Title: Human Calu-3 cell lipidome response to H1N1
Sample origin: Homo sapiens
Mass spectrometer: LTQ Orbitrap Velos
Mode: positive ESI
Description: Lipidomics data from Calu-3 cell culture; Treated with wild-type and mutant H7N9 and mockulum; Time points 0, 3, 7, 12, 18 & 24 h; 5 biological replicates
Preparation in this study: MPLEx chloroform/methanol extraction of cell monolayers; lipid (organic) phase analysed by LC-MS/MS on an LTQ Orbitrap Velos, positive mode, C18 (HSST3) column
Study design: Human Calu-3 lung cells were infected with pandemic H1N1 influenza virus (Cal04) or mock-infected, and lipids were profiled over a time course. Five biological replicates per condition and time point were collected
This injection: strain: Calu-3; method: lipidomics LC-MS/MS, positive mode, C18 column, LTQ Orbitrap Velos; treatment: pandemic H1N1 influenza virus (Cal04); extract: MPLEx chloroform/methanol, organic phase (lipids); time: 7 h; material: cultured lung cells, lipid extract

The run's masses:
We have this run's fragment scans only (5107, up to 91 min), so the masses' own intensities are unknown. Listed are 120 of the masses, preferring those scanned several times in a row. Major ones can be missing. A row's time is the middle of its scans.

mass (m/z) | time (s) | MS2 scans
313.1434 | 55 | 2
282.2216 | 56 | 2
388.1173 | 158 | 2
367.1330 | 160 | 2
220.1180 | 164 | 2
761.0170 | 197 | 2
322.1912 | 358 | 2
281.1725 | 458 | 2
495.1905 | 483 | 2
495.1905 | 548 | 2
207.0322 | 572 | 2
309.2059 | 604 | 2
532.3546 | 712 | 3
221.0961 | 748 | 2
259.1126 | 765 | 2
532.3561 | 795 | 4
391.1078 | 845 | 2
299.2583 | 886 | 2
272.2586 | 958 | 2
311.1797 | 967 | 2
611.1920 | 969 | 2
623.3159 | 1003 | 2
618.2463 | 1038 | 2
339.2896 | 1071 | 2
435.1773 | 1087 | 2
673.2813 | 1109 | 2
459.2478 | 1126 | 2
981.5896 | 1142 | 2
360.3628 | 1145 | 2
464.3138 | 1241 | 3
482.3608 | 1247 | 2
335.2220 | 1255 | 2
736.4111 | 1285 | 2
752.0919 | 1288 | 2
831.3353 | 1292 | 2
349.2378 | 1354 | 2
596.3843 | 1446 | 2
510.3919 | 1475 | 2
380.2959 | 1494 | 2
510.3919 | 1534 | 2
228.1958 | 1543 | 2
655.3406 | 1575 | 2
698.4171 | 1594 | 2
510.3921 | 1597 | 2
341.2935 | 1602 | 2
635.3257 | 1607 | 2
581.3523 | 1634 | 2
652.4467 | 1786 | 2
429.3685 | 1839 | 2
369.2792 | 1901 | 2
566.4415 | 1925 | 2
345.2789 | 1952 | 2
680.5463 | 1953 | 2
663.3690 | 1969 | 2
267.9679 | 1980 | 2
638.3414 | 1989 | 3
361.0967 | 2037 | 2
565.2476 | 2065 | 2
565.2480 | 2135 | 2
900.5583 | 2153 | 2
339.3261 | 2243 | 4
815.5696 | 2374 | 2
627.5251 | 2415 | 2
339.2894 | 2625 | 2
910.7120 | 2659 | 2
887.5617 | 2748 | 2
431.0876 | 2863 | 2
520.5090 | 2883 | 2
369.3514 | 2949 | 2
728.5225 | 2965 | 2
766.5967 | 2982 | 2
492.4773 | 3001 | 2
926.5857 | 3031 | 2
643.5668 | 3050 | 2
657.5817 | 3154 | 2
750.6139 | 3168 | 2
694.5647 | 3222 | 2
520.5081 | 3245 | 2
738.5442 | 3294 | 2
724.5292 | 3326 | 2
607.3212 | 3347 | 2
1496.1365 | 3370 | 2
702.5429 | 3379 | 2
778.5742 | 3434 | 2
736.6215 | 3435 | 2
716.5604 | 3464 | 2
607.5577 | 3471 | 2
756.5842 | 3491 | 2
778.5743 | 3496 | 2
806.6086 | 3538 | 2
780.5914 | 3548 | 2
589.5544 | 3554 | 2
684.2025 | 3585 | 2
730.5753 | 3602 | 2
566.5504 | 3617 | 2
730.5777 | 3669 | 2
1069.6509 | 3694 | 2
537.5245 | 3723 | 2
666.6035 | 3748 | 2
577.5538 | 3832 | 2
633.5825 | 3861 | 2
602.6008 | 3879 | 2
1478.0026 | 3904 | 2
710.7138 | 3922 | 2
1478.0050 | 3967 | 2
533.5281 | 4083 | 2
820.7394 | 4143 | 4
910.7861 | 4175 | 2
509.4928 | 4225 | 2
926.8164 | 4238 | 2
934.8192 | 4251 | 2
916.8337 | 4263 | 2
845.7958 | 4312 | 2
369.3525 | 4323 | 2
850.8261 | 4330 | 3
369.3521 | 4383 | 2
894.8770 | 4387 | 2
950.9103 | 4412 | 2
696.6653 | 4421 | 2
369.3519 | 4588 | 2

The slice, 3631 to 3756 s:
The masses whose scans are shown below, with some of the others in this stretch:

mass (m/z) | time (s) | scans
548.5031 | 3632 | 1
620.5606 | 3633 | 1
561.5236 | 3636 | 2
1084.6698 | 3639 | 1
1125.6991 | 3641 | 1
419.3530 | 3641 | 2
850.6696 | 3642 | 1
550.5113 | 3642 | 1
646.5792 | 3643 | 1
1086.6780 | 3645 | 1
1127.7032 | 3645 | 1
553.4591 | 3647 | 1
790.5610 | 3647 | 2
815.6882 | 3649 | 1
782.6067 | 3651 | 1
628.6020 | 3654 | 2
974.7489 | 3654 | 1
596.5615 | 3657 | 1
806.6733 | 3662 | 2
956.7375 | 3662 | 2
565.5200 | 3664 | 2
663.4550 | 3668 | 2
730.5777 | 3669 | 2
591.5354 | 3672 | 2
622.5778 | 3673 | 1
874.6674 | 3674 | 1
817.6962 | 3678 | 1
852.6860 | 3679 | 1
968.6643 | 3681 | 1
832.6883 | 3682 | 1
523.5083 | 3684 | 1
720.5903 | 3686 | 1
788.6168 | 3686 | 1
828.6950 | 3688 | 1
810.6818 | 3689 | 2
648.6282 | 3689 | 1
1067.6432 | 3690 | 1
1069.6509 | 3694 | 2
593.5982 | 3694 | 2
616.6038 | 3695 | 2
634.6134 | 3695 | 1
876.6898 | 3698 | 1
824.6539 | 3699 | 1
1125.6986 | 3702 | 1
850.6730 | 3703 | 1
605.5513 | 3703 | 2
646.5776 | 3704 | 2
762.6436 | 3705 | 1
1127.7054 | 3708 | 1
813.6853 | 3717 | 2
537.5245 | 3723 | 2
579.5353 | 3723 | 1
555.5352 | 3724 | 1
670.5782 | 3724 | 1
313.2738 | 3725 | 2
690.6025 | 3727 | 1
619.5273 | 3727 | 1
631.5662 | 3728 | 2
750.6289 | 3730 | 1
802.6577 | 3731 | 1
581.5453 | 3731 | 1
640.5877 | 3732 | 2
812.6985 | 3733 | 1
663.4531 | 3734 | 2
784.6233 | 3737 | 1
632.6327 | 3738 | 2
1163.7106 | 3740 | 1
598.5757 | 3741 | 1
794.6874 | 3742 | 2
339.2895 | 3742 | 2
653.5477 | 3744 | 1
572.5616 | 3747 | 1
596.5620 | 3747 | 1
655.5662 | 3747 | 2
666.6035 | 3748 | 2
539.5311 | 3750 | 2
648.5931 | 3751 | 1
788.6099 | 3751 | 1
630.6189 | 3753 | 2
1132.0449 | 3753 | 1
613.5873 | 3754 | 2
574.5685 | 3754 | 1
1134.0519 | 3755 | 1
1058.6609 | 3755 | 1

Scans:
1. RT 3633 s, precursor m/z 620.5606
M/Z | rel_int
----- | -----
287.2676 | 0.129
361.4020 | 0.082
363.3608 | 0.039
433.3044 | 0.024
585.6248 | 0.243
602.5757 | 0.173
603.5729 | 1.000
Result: Best ion formula, uncertain: C39H74NO4+. This ion alone may not settle the call. Some main peaks are unassigned, so the spectrum may be mixed.

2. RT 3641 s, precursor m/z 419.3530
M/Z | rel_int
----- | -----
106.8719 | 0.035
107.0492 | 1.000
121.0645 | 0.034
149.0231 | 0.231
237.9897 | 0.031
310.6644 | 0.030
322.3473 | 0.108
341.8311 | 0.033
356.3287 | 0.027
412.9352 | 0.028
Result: [M+H]+ of C27H46O3; a weak lead is octadecyl 3-(4-hydroxyphenyl)propanoate, CCCCCCCCCCCCCCCCCCOC(=O)CCc1ccc(O)cc1 or something close to it.
Peak formulas, by exact mass: 107.0492 C7H7O+

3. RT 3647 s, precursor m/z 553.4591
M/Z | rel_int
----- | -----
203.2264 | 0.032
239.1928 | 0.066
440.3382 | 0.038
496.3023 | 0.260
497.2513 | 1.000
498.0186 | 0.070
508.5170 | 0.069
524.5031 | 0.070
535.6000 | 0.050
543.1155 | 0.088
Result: Best ion formula, uncertain: C35H62NaO3+. This ion alone may not settle the call. Some main peaks are unassigned, so the spectrum may be mixed.

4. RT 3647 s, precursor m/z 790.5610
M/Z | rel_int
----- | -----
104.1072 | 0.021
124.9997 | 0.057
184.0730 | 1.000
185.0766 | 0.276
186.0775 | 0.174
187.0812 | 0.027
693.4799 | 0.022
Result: Best ion formula, uncertain: C42H81NO10P+. A better scan would help confirm this.
Peak formulas, by exact mass: 184.0730 C5H15NO4P+ | 124.9997 C2H6O4P+

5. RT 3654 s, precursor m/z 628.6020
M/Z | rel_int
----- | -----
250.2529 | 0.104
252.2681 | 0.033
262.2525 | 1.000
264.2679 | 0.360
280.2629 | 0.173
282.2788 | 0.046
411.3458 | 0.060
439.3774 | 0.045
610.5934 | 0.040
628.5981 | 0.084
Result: Lipid: Cer 42:3;O2 (C42H79NO3, [M+H-H2O]+).
Peak formulas, by exact mass: 628.5981 precursor | 282.2788 C18H36NO+ | 280.2629 C18H34NO+ | 264.2679 C18H34N+ | 262.2525 C18H32N+ | 250.2529 C17H32N+

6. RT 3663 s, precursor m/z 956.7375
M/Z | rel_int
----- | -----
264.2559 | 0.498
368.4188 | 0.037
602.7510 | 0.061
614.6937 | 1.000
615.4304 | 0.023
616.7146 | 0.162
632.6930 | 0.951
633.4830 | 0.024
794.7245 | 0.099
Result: Composition C54H102NO12+; not identified further. A better scan would help confirm this.

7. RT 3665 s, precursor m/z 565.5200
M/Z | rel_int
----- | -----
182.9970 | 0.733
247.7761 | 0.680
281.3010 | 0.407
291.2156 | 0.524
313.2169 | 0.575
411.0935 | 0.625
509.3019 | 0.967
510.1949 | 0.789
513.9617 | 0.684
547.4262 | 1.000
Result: Best ion formula, uncertain: C36H69O4+. A better scan would help confirm this.

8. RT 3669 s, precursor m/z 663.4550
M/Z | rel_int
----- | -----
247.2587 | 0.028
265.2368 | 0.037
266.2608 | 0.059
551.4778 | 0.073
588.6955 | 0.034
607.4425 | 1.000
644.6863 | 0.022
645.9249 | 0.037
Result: Composition C42H64O4P+; not identified further. A better scan would help confirm this.

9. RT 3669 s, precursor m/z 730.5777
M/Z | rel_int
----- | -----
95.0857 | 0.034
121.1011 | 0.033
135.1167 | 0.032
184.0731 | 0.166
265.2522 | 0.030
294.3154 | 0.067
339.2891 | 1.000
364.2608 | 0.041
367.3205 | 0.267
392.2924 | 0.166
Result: Composition C41H81NO7P+; not identified further.
Peak formulas, by exact mass: 392.2924 C20H43NO4P+ | 367.3205 C23H43O3+ | 364.2608 C18H39NO4P+ | 339.2891 C21H39O3+ | 294.3154 C20H40N+ | 184.0731 C5H15NO4P+

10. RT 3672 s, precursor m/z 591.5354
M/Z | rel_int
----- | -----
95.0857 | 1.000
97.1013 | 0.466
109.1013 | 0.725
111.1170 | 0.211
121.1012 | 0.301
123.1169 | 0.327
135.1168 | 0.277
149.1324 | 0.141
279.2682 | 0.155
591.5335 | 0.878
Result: Composition C38H71O4+; not identified further.
Peak formulas, by exact mass: 591.5335 precursor | 279.2682 C19H35O+ | 149.1324 C11H17+ | 135.1168 C10H15+ | 123.1169 C9H15+ | 121.1012 C9H13+ | 111.1170 C8H15+ | 109.1013 C8H13+ | 97.1013 C7H13+ | 95.0857 C7H11+

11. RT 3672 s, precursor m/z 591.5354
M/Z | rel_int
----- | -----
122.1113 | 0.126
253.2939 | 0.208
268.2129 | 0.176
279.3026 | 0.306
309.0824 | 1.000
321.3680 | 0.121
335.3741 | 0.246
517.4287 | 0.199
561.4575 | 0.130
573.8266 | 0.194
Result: Composition C38H71O4+; not identified further. A better scan would help confirm this.

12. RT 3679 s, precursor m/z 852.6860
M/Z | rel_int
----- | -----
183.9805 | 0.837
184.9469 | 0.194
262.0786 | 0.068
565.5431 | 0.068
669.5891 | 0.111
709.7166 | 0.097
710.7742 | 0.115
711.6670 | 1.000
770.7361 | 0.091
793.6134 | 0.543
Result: Mass differences fit C3H9N to 793.6134, C2H8NO4P to 711.6670.

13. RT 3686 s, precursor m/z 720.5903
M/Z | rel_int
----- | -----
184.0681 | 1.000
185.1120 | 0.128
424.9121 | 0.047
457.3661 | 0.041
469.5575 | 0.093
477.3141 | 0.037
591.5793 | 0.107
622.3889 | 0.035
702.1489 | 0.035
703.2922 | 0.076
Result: Best ion formula, uncertain: C40H83NO7P+. Some main peaks are unassigned, so the spectrum may be mixed.

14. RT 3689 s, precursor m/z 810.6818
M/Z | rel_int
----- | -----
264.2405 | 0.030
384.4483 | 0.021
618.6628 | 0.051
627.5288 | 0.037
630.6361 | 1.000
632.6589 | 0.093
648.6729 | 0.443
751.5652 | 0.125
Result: Composition C48H92NO8+; not identified further. A better scan would help confirm this.

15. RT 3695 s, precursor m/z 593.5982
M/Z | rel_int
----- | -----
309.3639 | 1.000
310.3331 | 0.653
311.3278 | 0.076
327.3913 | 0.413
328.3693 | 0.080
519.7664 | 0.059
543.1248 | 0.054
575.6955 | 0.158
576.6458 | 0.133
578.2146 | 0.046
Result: Composition C38H77N2O2+; not identified further. A better scan would help confirm this.

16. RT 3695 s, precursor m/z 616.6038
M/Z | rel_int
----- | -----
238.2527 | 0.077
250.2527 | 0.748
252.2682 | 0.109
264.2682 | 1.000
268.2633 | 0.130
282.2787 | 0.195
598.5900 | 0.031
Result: [M+H-H2O]+ of Cer 41:2;O2, C41H79NO3 (rule-based lipid annotation).
Peak formulas, by exact mass: 282.2787 C18H36NO+ | 268.2633 C17H34NO+ | 264.2682 C18H34N+ | 252.2682 C17H34N+ | 250.2527 C17H32N+ | 238.2527 C16H32N+

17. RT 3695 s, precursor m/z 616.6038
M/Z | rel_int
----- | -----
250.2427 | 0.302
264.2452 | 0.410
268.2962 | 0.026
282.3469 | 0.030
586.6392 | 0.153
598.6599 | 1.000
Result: Composition C41H78NO2+; not identified further. A better scan would help confirm this. Some main peaks are unassigned, so the spectrum may be mixed.

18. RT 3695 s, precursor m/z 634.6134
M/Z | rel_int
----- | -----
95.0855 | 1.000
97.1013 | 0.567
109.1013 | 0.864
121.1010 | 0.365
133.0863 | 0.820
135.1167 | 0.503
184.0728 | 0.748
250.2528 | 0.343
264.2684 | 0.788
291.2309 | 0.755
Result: Tentative formulas, best first: C41H80NO3+, score 0.69. The first would be C41H79NO3 as [M+H]+. Under C41H80NO3+: assigned ions: 291.2309 C19H31O2+, 264.2684 C18H34N+, 250.2528 C17H32N+, 135.1167 C10H15+, 121.1010 C9H13+, 109.1013 C8H13+, 97.1013 C7H13+, 95.0855 C7H11+.

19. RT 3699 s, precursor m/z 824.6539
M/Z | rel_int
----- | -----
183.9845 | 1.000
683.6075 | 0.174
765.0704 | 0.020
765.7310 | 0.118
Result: Best ion formula, uncertain: C48H91NO7P+. Some main peaks are unassigned, so the spectrum may be mixed.

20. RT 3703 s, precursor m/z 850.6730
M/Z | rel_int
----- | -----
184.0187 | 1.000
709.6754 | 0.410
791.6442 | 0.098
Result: Best ion formula, uncertain: C50H93NO7P+. A better scan would help confirm this.

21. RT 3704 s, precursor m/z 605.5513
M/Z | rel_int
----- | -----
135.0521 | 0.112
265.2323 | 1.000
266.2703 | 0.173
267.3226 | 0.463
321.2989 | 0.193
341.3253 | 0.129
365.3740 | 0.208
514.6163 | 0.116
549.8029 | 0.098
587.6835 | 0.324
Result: Best ion formula, uncertain: C39H73O4+.

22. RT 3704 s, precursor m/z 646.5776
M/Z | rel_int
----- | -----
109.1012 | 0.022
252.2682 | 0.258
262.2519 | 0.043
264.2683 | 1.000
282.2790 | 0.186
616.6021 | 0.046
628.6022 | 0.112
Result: Best ion formula, uncertain: C41H76NO4+.
Candidates for C41H75NO4 [M+H]+, with the chance of each: 0.13 CCCCCCCCCCCCCC=CC(O)C(CO)NC(=O)CCCCCCCCCCCCc1oc(CCCCC)cc1C (in silico) | 0.87 none of these
Peak formulas, by exact mass: 282.2790 C18H36NO+ | 264.2683 C18H34N+ | 262.2519 C18H32N+ | 252.2682 C17H34N+

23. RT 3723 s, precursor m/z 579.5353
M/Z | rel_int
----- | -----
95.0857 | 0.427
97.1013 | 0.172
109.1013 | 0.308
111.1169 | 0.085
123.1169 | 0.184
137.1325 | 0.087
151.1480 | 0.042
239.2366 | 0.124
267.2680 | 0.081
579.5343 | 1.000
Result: Composition C37H71O4+; not identified further. Class: Glycerolipids.
Peak formulas, by exact mass: 579.5343 precursor | 267.2680 C18H35O+ | 239.2366 C16H31O+ | 151.1480 C11H19+ | 137.1325 C10H17+ | 123.1169 C9H15+ | 111.1169 C8H15+ | 109.1013 C8H13+ | 97.1013 C7H13+ | 95.0857 C7H11+

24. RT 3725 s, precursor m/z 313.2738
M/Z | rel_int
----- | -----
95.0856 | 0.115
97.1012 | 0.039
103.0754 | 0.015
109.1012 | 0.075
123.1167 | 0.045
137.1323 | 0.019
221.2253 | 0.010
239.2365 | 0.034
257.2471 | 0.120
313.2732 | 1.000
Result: Composition C19H37O3+; not identified further. Possibly formed in the source.
Peak formulas, by exact mass: 313.2732 precursor | 257.2471 C16H33O2+ (loss of C3H4O) | 239.2365 C16H31O+ (loss of C3H6O2) | 221.2253 C16H29+ (loss of C3H8O3) | 137.1323 C10H17+ | 123.1167 C9H15+ | 109.1012 C8H13+ | 103.0754 C5H11O2+ | 97.1012 C7H13+ | 95.0856 C7H11+

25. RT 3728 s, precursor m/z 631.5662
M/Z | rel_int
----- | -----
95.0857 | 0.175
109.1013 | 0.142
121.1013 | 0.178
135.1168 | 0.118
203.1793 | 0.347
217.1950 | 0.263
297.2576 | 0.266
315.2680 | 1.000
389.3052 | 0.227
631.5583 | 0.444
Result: Composition C41H75O4+; not identified further. Class: Glycerolipids.
Peak formulas, by exact mass: 631.5583 precursor | 389.3052 C25H41O3+ | 315.2680 C22H35O+ | 297.2576 C22H33+ | 217.1950 C16H25+ | 203.1793 C15H23+ | 135.1168 C10H15+ | 121.1013 C9H13+ | 109.1013 C8H13+ | 95.0857 C7H11+

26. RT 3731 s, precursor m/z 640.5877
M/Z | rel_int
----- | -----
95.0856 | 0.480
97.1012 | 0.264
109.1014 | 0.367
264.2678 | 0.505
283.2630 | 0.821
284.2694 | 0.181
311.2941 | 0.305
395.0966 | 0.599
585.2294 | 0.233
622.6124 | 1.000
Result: Best ion formula, uncertain: C39H78NO5+.
Peak formulas, by exact mass: 311.2941 C20H39O2+ | 283.2630 C18H35O2+ | 264.2678 C18H34N+ | 109.1014 C8H13+ | 97.1012 C7H13+ | 95.0856 C7H11+

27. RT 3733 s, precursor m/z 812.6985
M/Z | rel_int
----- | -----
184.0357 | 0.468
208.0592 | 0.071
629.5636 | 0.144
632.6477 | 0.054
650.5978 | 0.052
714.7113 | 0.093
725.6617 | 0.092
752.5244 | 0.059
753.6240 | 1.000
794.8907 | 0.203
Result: Tentatively the lipid HexCer 42:0;O3 (C48H95NO9, [M+H-H2O]+).
Peak formulas, by exact mass: 753.6240 C45H85O8+ (loss of C3H9N) | 725.6617 C45H89O6+ (loss of C3H5NO2) | 184.0357 C8H8O5+•

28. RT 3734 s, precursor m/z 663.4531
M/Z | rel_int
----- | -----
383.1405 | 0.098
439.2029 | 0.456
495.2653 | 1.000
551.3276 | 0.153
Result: [M+H]+ of C42H63O4P; probably Tris(2,4-di-tert-butylphenyl)phosphate, CC(C)(C)c1ccc(OP(=O)(Oc2ccc(C(C)(C)C)cc2C(C)(C)C)Oc2ccc(C(C)(C)C)cc2C(C)(C)C)c(C(C)(C)C)c1 or a near isomer. Class: Organic phosphoric acids and derivatives.
Candidates for C42H63O4P [M+H]+, with the chance of each: 0.43 Tris(2,4-di-tert-butylphenyl)phosphate, CC(C)(C)c1ccc(OP(=O)(Oc2ccc(C(C)(C)C)cc2C(C)(C)C)Oc2ccc(C(C)(C)C)cc2C(C)(C)C)c(C(C)(C)C)c1 | 0.03 tris(3,5-ditert-butylphenyl) phosphate, CC(C)(C)c1cc(OP(=O)(Oc2cc(C(C)(C)C)cc(C(C)(C)C)c2)Oc2cc(C(C)(C)C)cc(C(C)(C)C)c2)cc(C(C)(C)C)c1 | 0.54 none of these
Peak formulas, by exact mass: 551.3276 C34H48O4P+ | 495.2653 C30H40O4P+ | 439.2029 C26H32O4P+ | 383.1405 C22H24O4P+

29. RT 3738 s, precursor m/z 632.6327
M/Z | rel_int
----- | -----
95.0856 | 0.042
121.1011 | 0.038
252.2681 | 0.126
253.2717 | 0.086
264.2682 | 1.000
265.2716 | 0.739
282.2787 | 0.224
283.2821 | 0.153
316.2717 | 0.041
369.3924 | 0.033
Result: The fragments point to ceramide: Cer 18:1;O2/24:0, C42H83NO3, [M+H-H2O]+.
Peak formulas, by exact mass: 282.2787 C18H36NO+ | 264.2682 C18H34N+ | 252.2681 C17H34N+ | 95.0856 C7H11+

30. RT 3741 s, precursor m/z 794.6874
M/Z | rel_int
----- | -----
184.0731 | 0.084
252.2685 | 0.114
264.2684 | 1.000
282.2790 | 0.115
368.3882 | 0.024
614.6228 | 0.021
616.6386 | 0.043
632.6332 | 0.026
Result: C48H92NO7+; most likely C48H93NO8 as [M+H-H2O]+. No structure assigned. Class: Sphingolipids.
Peak formulas, by exact mass: 616.6386 C42H82NO+ | 282.2790 C18H36NO+ | 264.2684 C18H34N+ | 252.2685 C17H34N+

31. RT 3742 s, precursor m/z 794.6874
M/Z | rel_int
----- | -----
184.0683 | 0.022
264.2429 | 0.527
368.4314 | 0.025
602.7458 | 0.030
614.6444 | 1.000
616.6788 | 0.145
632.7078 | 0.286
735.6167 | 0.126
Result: Composition C48H92NO7+; not identified further. A better scan would help confirm this.

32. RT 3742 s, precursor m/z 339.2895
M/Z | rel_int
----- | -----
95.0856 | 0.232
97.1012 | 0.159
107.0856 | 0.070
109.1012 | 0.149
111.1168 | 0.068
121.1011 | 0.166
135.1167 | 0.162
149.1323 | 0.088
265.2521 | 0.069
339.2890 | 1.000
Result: C21H40O4, seen as [M+H-H2O]+: MG 18:1.
Peak formulas, by exact mass: 339.2890 precursor | 265.2521 C18H33O+ (loss of C3H6O2) | 149.1323 C11H17+ | 135.1167 C10H15+ | 121.1011 C9H13+ | 111.1168 C8H15+ | 109.1012 C8H13+ | 107.0856 C8H11+ | 97.1012 C7H13+ | 95.0856 C7H11+

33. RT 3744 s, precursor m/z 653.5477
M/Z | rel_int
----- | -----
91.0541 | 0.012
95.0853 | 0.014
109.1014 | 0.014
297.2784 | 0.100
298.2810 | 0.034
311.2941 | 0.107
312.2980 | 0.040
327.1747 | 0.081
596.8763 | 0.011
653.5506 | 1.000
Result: Best ion formula, uncertain: C41H74NaO4+.
Peak formulas, by exact mass: 653.5506 precursor | 311.2941 C20H39O2+ | 297.2784 C19H37O2+ | 109.1014 C8H13+ | 95.0853 C7H11+ | 91.0541 C7H7+

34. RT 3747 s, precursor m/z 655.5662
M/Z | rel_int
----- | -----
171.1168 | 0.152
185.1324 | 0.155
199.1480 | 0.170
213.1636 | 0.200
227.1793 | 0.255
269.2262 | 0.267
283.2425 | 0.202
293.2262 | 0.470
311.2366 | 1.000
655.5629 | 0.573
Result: Composition C43H75O4+; not identified further.
Peak formulas, by exact mass: 655.5629 precursor | 311.2366 C22H31O+ | 293.2262 C22H29+ | 283.2425 C21H31+ | 269.2262 C20H29+ | 227.1793 C17H23+ | 213.1636 C16H21+ | 199.1480 C15H19+ | 185.1324 C14H17+ | 171.1168 C13H15+

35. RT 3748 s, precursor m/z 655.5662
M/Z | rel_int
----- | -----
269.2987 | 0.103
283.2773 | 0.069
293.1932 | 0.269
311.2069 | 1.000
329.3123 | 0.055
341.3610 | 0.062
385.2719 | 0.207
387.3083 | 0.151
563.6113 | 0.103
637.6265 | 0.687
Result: Composition C43H75O4+; not identified further. A better scan would help confirm this.

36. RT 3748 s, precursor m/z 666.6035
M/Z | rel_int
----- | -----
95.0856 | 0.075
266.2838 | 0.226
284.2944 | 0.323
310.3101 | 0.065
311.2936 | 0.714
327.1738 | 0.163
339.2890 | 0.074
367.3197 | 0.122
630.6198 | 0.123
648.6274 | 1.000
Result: Composition C41H80NO5+; not identified further. Class: Glycerolipids.
Peak formulas, by exact mass: 367.3197 C23H43O3+ | 339.2890 C21H39O3+ | 311.2936 C20H39O2+ | 310.3101 C20H40NO+ | 284.2944 C18H38NO+ | 266.2838 C18H36N+ | 95.0856 C7H11+

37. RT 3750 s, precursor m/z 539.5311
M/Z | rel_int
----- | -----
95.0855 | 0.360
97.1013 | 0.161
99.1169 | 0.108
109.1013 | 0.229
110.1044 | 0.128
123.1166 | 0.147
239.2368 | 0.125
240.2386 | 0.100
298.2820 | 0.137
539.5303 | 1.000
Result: Tentative formulas, best first: C37H67N2+, score 0.10. By mass alone: 123.1166 C9H15+, 109.1013 C8H13+, 99.1169 C7H15+, 97.1013 C7H13+, 95.0855 C7H11+.

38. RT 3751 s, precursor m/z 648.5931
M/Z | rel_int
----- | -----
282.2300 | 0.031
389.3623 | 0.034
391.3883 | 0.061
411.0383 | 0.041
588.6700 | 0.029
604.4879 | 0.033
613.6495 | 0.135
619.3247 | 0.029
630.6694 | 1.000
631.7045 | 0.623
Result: Composition C41H78NO4+; not identified further. This ion alone may not settle the call. Some main peaks are unassigned, so the spectrum may be mixed.

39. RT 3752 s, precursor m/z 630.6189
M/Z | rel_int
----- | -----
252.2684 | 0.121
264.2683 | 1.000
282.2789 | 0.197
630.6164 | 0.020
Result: C42H80NO2+; most likely C42H81NO3 as [M+H-H2O]+. No structure assigned.
Peak formulas, by exact mass: 630.6164 precursor | 282.2789 C18H36NO+ | 264.2683 C18H34N+ | 252.2684 C17H34N+

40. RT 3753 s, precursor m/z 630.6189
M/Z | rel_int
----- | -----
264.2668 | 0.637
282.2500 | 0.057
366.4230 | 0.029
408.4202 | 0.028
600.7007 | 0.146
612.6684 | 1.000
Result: Level 3: Cer 18:1;O2/24:1 | C42H81NO3 | [M+H-H2O]+.

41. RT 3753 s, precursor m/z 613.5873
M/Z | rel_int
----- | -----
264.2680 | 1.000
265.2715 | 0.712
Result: Tentatively the lipid Cer 37:1;O3 (C37H73NO4, [M+NH4]+).
Peak formulas, by exact mass: 264.2680 C18H34N+

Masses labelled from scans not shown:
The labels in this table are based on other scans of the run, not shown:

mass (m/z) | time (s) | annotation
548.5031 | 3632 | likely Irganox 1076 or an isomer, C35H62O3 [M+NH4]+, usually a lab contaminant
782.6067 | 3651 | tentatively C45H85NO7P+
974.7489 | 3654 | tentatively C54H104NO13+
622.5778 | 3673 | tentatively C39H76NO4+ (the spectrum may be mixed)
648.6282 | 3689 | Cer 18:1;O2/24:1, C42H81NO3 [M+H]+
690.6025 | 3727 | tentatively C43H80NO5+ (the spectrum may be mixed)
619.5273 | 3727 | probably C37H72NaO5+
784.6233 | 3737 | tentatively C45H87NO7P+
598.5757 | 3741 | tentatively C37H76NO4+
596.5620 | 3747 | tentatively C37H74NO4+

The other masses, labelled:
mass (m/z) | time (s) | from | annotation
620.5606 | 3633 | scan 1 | tentatively C39H74NO4+ (the spectrum may be mixed)
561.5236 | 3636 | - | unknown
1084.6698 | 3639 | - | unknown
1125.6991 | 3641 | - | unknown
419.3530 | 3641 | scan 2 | tentatively octadecyl 3-(4-hydroxyphenyl)propanoate or an isomer, C27H46O3 [M+H]+, usually a lab contaminant
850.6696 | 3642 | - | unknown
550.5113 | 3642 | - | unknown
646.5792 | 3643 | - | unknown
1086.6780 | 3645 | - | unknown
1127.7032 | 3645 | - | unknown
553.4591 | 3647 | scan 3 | tentatively C35H62NaO3+ (the spectrum may be mixed)
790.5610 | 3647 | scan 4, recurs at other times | tentatively C42H81NO10P+ (perhaps background, or a peak's tail)
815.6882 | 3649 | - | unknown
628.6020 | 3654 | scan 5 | Cer 42:3;O2, C42H79NO3 [M+H-H2O]+
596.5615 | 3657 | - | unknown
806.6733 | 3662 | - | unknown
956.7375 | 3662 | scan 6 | probably C54H102NO12+
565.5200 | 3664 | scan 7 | tentatively C36H69O4+
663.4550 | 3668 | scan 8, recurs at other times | probably C42H64O4P+ (perhaps background, or a peak's tail)
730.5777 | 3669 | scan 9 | C41H81NO7P+
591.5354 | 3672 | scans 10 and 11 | C38H71O4+
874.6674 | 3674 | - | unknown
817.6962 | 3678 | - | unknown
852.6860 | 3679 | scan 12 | unknown
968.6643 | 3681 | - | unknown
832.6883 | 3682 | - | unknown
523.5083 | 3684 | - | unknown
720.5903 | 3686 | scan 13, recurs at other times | tentatively C40H83NO7P+ (the spectrum may be mixed) (perhaps background, or a peak's tail)
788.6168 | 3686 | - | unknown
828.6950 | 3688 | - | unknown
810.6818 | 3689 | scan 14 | probably C48H92NO8+
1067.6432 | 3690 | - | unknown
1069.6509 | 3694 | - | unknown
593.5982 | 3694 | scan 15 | probably C38H77N2O2+
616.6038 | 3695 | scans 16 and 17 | Cer 41:2;O2, C41H79NO3 [M+H-H2O]+
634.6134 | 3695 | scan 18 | unknown
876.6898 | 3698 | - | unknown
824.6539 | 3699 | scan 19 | tentatively C48H91NO7P+ (the spectrum may be mixed)
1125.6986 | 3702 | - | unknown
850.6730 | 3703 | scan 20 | tentatively C50H93NO7P+
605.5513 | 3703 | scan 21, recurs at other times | tentatively C39H73O4+ (perhaps background, or a peak's tail)
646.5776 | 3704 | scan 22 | tentatively C41H76NO4+
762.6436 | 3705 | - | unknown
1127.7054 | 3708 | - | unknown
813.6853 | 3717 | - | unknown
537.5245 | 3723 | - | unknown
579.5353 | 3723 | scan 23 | C37H71O4+
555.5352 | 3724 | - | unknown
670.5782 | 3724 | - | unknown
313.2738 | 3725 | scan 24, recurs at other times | C19H37O3+ (perhaps background, or a peak's tail)
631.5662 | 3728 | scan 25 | C41H75O4+
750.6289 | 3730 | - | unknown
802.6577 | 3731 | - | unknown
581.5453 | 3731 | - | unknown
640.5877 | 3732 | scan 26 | tentatively C39H78NO5+
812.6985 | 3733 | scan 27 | tentatively HexCer 42:0;O3, C48H95NO9 [M+H-H2O]+
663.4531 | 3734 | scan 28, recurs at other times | likely Tris(2,4-di-tert-butylphenyl)phosphate or an isomer, C42H63O4P [M+H]+, usually a lab contaminant (perhaps background, or a peak's tail)
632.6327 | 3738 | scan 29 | Cer 18:1;O2/24:0, C42H83NO3 [M+H-H2O]+
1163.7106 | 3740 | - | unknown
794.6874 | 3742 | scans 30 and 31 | probably C48H93NO8 [M+H-H2O]+
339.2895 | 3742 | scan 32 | putatively MG 18:1, C21H40O4 [M+H-H2O]+
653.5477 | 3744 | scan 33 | tentatively C41H74NaO4+
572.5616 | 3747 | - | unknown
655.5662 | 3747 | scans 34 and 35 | C43H75O4+
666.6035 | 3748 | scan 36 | C41H80NO5+
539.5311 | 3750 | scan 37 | unknown
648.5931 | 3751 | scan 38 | probably C41H78NO4+ (the spectrum may be mixed)
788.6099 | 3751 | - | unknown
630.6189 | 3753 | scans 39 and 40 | Cer 18:1;O2/24:1, C42H81NO3 [M+H-H2O]+
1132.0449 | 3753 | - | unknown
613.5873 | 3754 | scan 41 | tentatively Cer 37:1;O3, C37H73NO4 [M+NH4]+
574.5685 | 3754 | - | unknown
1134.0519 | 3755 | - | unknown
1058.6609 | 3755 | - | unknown